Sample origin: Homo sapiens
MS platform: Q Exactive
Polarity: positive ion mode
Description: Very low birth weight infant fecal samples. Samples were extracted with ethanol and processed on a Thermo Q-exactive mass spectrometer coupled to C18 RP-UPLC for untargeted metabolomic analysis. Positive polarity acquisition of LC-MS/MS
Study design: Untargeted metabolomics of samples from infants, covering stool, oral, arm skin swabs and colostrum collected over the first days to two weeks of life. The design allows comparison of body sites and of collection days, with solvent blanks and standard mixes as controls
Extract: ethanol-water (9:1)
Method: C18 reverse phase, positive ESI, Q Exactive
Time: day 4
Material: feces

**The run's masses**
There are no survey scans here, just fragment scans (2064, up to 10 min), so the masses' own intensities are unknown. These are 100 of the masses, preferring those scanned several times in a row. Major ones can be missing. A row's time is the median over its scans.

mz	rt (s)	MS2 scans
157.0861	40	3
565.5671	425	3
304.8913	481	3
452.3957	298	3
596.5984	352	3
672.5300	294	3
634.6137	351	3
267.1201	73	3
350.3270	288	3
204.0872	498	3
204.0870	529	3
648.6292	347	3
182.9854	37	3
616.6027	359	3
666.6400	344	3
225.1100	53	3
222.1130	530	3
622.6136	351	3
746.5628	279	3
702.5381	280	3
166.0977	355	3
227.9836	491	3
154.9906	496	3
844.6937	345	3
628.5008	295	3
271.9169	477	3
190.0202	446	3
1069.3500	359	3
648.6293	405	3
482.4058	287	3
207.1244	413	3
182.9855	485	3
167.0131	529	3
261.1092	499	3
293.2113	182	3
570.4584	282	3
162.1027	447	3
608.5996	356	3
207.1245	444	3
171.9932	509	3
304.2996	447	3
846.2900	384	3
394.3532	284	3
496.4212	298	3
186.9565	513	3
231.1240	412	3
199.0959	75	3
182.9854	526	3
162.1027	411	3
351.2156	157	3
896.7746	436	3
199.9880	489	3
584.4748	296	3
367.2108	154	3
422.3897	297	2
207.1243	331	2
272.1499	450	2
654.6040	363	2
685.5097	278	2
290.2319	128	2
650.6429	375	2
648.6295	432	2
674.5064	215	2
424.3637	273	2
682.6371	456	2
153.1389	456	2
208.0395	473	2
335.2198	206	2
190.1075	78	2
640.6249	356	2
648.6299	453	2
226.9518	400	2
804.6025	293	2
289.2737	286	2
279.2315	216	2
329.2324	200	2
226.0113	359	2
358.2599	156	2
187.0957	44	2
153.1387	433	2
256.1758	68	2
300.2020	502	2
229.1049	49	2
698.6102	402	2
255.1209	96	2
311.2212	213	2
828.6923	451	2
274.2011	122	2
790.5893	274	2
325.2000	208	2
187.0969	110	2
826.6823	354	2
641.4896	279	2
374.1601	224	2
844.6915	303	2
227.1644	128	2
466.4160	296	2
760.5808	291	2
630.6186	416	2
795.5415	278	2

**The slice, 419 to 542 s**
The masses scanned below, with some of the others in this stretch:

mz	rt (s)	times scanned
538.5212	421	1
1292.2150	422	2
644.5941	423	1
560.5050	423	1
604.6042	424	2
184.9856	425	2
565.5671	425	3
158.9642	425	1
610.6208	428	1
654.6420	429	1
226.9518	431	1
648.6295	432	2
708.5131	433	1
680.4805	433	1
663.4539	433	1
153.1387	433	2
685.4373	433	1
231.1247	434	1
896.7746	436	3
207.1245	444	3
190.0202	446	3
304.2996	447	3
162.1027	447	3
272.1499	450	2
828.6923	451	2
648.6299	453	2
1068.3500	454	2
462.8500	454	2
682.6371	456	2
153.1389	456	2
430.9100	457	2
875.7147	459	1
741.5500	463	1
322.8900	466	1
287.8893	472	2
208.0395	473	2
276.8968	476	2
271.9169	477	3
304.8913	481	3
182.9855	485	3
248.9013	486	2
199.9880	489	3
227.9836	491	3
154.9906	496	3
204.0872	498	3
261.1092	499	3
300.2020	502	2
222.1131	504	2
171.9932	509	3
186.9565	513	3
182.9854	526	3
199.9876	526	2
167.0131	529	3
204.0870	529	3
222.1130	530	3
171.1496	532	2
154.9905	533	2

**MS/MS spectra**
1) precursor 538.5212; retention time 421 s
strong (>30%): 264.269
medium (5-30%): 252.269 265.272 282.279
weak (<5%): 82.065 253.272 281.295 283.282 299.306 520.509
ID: Cer 18:1;O2/16:0, C34H67NO3, [M+H]+; ceramide by its class-specific fragments.
Peak formulas, by exact mass: m/z 252.269 C17H34N+; m/z 264.269 C18H34N+; m/z 282.279 C18H36NO+

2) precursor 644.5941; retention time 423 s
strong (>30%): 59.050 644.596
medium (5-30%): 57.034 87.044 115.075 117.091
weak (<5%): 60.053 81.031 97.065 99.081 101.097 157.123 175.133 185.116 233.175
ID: Likely the lipid Cer 40:1;O2 (C40H79NO3, [M+Na]+). Another ion of the same compound would help confirm this.
Peak formulas, by exact mass: m/z 57.034 C3H5O+; m/z 59.050 C3H7O+; m/z 81.031 C3H6NaO+; m/z 87.044 C4H7O2+; m/z 97.065 C6H9O+; m/z 99.081 C6H11O+; m/z 115.075 C6H11O2+; m/z 117.091 C6H13O2+; m/z 175.133 C9H19O3+; m/z 185.116 C8H18NaO3+; m/z 644.596 C40H79NNaO3+ (precursor)

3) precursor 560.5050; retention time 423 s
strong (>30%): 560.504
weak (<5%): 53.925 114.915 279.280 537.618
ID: Appears at about the same time as scan 1, and together they fit one molecule, C34H67NO3, as [M+H]+ there and [M+Na]+ here. That would make the ion C34H67NNaO3+.

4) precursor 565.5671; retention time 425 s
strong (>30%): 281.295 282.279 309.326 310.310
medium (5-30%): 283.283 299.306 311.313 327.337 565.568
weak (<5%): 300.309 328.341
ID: [M+H]+ of C36H72N2O2; probably N-[2-(hexadecanoylamino)ethyl]octadecanamide, CCCCCCCCCCCCCCCCCC(=O)NCCNC(=O)CCCCCCCCCCCCCCC or a near isomer.
Peak formulas, by exact mass: m/z 281.295 C18H37N2+; m/z 282.279 C18H36NO+; m/z 299.306 C18H39N2O+; m/z 309.326 C20H41N2+; m/z 310.310 C20H40NO+; m/z 327.337 C20H43N2O+; m/z 565.568 C36H73N2O2+ (precursor)

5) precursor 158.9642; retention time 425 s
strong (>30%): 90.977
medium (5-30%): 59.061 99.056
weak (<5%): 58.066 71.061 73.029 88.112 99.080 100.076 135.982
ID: Reads as salt cluster ion.

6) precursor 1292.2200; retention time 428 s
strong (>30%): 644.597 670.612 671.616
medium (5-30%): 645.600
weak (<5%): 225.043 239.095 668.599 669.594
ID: Best ion formula, uncertain: C84H159N2O6+. Another ion of the same compound would help confirm this. Some main peaks are unassigned, so the spectrum may be mixed.

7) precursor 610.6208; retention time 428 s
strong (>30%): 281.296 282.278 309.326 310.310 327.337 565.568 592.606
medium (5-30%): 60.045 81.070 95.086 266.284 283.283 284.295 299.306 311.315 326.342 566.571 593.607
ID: Best ion formula, uncertain: C38H80N3O2+. Another ion of the same compound would help confirm this.
Peak formulas, by exact mass: m/z 60.045 C2H6NO+; m/z 81.070 C6H9+; m/z 95.086 C7H11+; m/z 266.284 C18H36N+; m/z 281.296 C18H37N2+; m/z 282.278 C18H36NO+; m/z 284.295 C18H38NO+; m/z 299.306 C18H39N2O+; m/z 309.326 C20H41N2+; m/z 310.310 C20H40NO+; m/z 326.342 C21H44NO+; m/z 327.337 C20H43N2O+; m/z 565.568 C36H73N2O2+ (C2H7N lost)

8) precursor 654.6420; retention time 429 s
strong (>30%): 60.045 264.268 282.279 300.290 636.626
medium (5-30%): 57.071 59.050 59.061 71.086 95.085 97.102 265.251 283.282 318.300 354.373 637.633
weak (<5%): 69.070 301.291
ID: A weak lead: Cer 41:0;O3, C41H83NO4, [M+H]+.
Peak formulas, by exact mass: m/z 57.071 C4H9+; m/z 59.050 C3H7O+; m/z 60.045 C2H6NO+; m/z 69.070 C5H9+; m/z 71.086 C5H11+; m/z 95.085 C7H11+; m/z 97.102 C7H13+; m/z 264.268 C18H34N+; m/z 282.279 C18H36NO+; m/z 300.290 C18H38NO2+; m/z 318.300 C18H40NO3+; m/z 354.373 C23H48NO+; m/z 636.626 C41H82NO3+ (H2O lost)

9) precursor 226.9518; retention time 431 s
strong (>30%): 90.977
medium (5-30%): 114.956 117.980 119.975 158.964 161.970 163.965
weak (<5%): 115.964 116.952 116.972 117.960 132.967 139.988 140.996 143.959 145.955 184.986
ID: Reads as salt cluster ion.

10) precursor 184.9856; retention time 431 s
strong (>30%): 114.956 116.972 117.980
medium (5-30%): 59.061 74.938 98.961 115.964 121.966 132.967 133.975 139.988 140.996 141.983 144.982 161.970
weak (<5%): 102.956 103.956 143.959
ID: Reads as inorganic or metal-containing ion.

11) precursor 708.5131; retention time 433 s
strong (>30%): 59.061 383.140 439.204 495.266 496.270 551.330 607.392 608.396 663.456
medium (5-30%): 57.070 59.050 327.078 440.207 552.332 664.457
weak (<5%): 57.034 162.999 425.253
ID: Mass differences fit C2H7N to 663.456. Small ions: 59.061 C2H7N2+, 59.050 C3H7O+, 57.070 C4H9+.

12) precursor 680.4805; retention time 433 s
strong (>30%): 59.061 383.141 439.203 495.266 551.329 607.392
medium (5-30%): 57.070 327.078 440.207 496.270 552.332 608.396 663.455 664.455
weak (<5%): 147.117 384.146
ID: [M+NH4]+ of C42H63O4P, probably Tris(2,4-di-tert-butylphenyl)phosphate, CC(C)(C)c1ccc(OP(=O)(Oc2ccc(C(C)(C)C)cc2C(C)(C)C)Oc2ccc(C(C)(C)C)cc2C(C)(C)C)c(C(C)(C)C)c1.
Peak formulas, by exact mass: m/z 57.070 C4H9+ (*C(C)(C)C); m/z 327.078 C18H16O4P+; m/z 383.141 C22H24O4P+; m/z 439.203 C26H32O4P+; m/z 495.266 C30H40O4P+; m/z 551.329 C34H48O4P+; m/z 607.392 C38H56O4P+ (C4H11N lost); m/z 663.455 C42H64O4P+ (NH3 lost)
Chance of each structure for C42H63O4P [M+NH4]+: 0.85 Tris(2,4-di-tert-butylphenyl)phosphate, CC(C)(C)c1ccc(OP(=O)(Oc2ccc(C(C)(C)C)cc2C(C)(C)C)Oc2ccc(C(C)(C)C)cc2C(C)(C)C)c(C(C)(C)C)c1; 0.15 not listed

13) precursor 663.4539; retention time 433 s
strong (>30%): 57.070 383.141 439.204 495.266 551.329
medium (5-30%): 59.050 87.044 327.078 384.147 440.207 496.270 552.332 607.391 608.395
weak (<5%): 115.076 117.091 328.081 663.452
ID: Elutes with scan 12, and together they fit one molecule, C42H63O4P, as [M+NH4]+ there and [M+H]+ here. Formula C42H63O4P, ion [M+H]+. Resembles Tris(2,4-di-tert-butylphenyl)phosphate (CC(C)(C)c1ccc(OP(=O)(Oc2ccc(C(C)(C)C)cc2C(C)(C)C)Oc2ccc(C(C)(C)C)cc2C(C)(C)C)c(C(C)(C)C)c1) but not peak for peak; possibly an isomer.
Peak formulas, by exact mass: m/z 327.078 C18H16O4P+; m/z 383.141 C22H24O4P+; m/z 439.204 C26H32O4P+; m/z 495.266 C30H40O4P+; m/z 551.329 C34H48O4P+; m/z 607.391 C38H56O4P+ (C4H8 lost); m/z 663.452 C42H64O4P+ (precursor)

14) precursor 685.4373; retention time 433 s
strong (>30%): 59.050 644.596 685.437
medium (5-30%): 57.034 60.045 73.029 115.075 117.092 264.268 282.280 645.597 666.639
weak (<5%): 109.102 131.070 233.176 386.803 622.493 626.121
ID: Appears at about the same time as scan 12, and the two masses fit one molecule, C42H63O4P, as [M+NH4]+ there and [M+Na]+ here. The ion is then C42H63NaO4P+.

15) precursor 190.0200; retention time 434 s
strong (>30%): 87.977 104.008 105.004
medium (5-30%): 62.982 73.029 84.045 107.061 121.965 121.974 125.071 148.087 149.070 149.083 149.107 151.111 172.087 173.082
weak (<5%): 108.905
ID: Unknown.

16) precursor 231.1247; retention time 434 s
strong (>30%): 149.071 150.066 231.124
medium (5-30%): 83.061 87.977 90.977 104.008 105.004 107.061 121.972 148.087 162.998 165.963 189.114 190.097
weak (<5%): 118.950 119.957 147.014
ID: Best ion formula, uncertain: C12H15N4O+. This spectrum alone may not be enough to confirm it.
Peak formulas, by exact mass: m/z 83.061 C4H7N2+; m/z 107.061 C6H7N2+; m/z 148.087 C8H10N3+ (C4H5NO lost); m/z 149.071 C8H9N2O+ (C4H6N2 lost); m/z 150.066 C7H8N3O+ (C5H7N lost); m/z 189.114 C10H13N4+ (C2H2O lost); m/z 190.097 C10H12N3O+ (C2H3N lost); m/z 231.124 C12H15N4O+ (precursor)

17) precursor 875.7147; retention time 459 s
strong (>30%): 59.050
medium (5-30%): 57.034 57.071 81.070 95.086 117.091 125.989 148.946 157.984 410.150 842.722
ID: Best ion formula, uncertain: C55H96NaO6+.
Peak formulas, by exact mass: m/z 57.034 C3H5O+; m/z 57.071 C4H9+; m/z 59.050 C3H7O+; m/z 81.070 C6H9+; m/z 95.086 C7H11+; m/z 117.091 C6H13O2+

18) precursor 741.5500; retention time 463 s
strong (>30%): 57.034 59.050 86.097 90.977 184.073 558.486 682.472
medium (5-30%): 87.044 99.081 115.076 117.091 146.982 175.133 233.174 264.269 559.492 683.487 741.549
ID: Likely formula C39H79N2O7P ([M+Na]+, ion C39H79N2NaO7P+).
Peak formulas, by exact mass: m/z 57.034 C3H5O+; m/z 59.050 C3H7O+; m/z 86.097 C5H12N+; m/z 87.044 C4H7O2+; m/z 99.081 C6H11O+; m/z 115.076 C6H11O2+; m/z 117.091 C6H13O2+; m/z 146.982 C2H5NaO4P+; m/z 175.133 C9H19O3+; m/z 233.174 C12H25O4+; m/z 264.269 C18H34N+; m/z 741.549 C39H79N2NaO7P+ (precursor)

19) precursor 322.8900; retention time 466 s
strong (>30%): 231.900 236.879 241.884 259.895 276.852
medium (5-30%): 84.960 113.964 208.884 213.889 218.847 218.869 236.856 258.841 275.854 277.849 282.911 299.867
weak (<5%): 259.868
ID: Reads as inorganic or metal-containing ion.

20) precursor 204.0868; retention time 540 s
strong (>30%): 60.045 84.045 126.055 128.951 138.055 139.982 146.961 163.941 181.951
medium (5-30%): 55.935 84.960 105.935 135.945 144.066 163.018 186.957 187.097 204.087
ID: Composition C8H14NO5+; not identified further. Some main peaks are unassigned, so the spectrum may be mixed.

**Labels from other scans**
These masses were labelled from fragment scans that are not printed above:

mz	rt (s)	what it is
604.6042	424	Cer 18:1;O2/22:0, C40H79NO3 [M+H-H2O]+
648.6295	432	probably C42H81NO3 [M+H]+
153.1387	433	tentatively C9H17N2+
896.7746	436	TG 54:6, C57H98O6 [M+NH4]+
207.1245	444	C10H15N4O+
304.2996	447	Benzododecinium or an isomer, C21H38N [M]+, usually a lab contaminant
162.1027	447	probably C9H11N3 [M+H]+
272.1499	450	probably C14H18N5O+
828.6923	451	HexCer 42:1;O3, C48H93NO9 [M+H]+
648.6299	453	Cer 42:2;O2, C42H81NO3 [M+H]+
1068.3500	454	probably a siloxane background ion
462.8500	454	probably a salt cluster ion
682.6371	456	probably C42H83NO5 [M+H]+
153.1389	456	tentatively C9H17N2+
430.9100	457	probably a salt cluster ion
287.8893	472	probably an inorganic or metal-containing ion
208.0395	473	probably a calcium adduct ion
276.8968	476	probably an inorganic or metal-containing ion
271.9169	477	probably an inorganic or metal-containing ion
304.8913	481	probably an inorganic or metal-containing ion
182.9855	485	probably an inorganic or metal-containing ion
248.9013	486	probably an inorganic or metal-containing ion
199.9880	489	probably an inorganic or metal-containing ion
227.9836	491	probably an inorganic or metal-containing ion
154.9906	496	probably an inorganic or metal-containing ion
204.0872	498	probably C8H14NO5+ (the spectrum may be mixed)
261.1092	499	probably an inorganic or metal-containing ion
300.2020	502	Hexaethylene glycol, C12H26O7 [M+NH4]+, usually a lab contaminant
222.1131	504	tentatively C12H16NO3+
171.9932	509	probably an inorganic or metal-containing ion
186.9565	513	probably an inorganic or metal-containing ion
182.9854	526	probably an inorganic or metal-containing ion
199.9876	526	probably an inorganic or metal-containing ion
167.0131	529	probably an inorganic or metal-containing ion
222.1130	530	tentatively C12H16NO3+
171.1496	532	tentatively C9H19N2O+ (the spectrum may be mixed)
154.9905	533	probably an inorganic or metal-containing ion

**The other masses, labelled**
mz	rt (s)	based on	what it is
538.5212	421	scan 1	Cer 18:1;O2/16:0, C34H67NO3 [M+H]+
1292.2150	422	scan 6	tentatively C84H159N2O6+ (the spectrum may be mixed)
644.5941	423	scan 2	likely Cer 40:1;O2, C40H79NO3 [M+Na]+
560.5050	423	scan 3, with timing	probably [M+Na]+ of the molecule that gives 538.5212 (Cer 18:1;O2/16:0)
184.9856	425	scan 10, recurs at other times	probably an inorganic or metal-containing ion (perhaps background, or a peak's tail)
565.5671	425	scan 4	likely N-[2-(hexadecanoylamino)ethyl]octadecanamide or an isomer, C36H72N2O2 [M+H]+, usually a lab contaminant
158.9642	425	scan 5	probably a salt cluster ion
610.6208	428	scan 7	tentatively C38H80N3O2+
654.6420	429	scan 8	tentatively Cer 41:0;O3, C41H83NO4 [M+H]+
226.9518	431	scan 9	probably a salt cluster ion
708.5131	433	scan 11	not assigned
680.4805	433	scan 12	likely Tris(2,4-di-tert-butylphenyl)phosphate, C42H63O4P [M+NH4]+, usually a lab contaminant
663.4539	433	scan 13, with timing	probably [M+H]+ of the molecule that gives 680.4805 (likely Tris(2,4-di-tert-butylphenyl)phosphate), usually a lab contaminant
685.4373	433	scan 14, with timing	probably [M+Na]+ of the molecule that gives 680.4805 (likely Tris(2,4-di-tert-butylphenyl)phosphate), usually a lab contaminant
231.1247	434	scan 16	tentatively C12H15N4O+
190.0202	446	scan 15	not assigned
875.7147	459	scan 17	tentatively C55H96NaO6+
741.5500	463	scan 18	probably C39H79N2O7P [M+Na]+
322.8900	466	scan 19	probably an inorganic or metal-containing ion
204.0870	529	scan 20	probably C8H14NO5+ (the spectrum may be mixed)

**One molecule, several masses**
- At 421 s, 2 masses probably come from one molecule, Cer 18:1;O2/16:0 (C34H67NO3): 538.5212 [M+H]+ and 560.5050 [M+Na]+.
- At 433 s, 3 masses probably come from one molecule, likely Tris(2,4-di-tert-butylphenyl)phosphate (C42H63O4P), usually a lab contaminant: 680.4805 [M+NH4]+, 663.4539 [M+H]+ and 685.4373 [M+Na]+.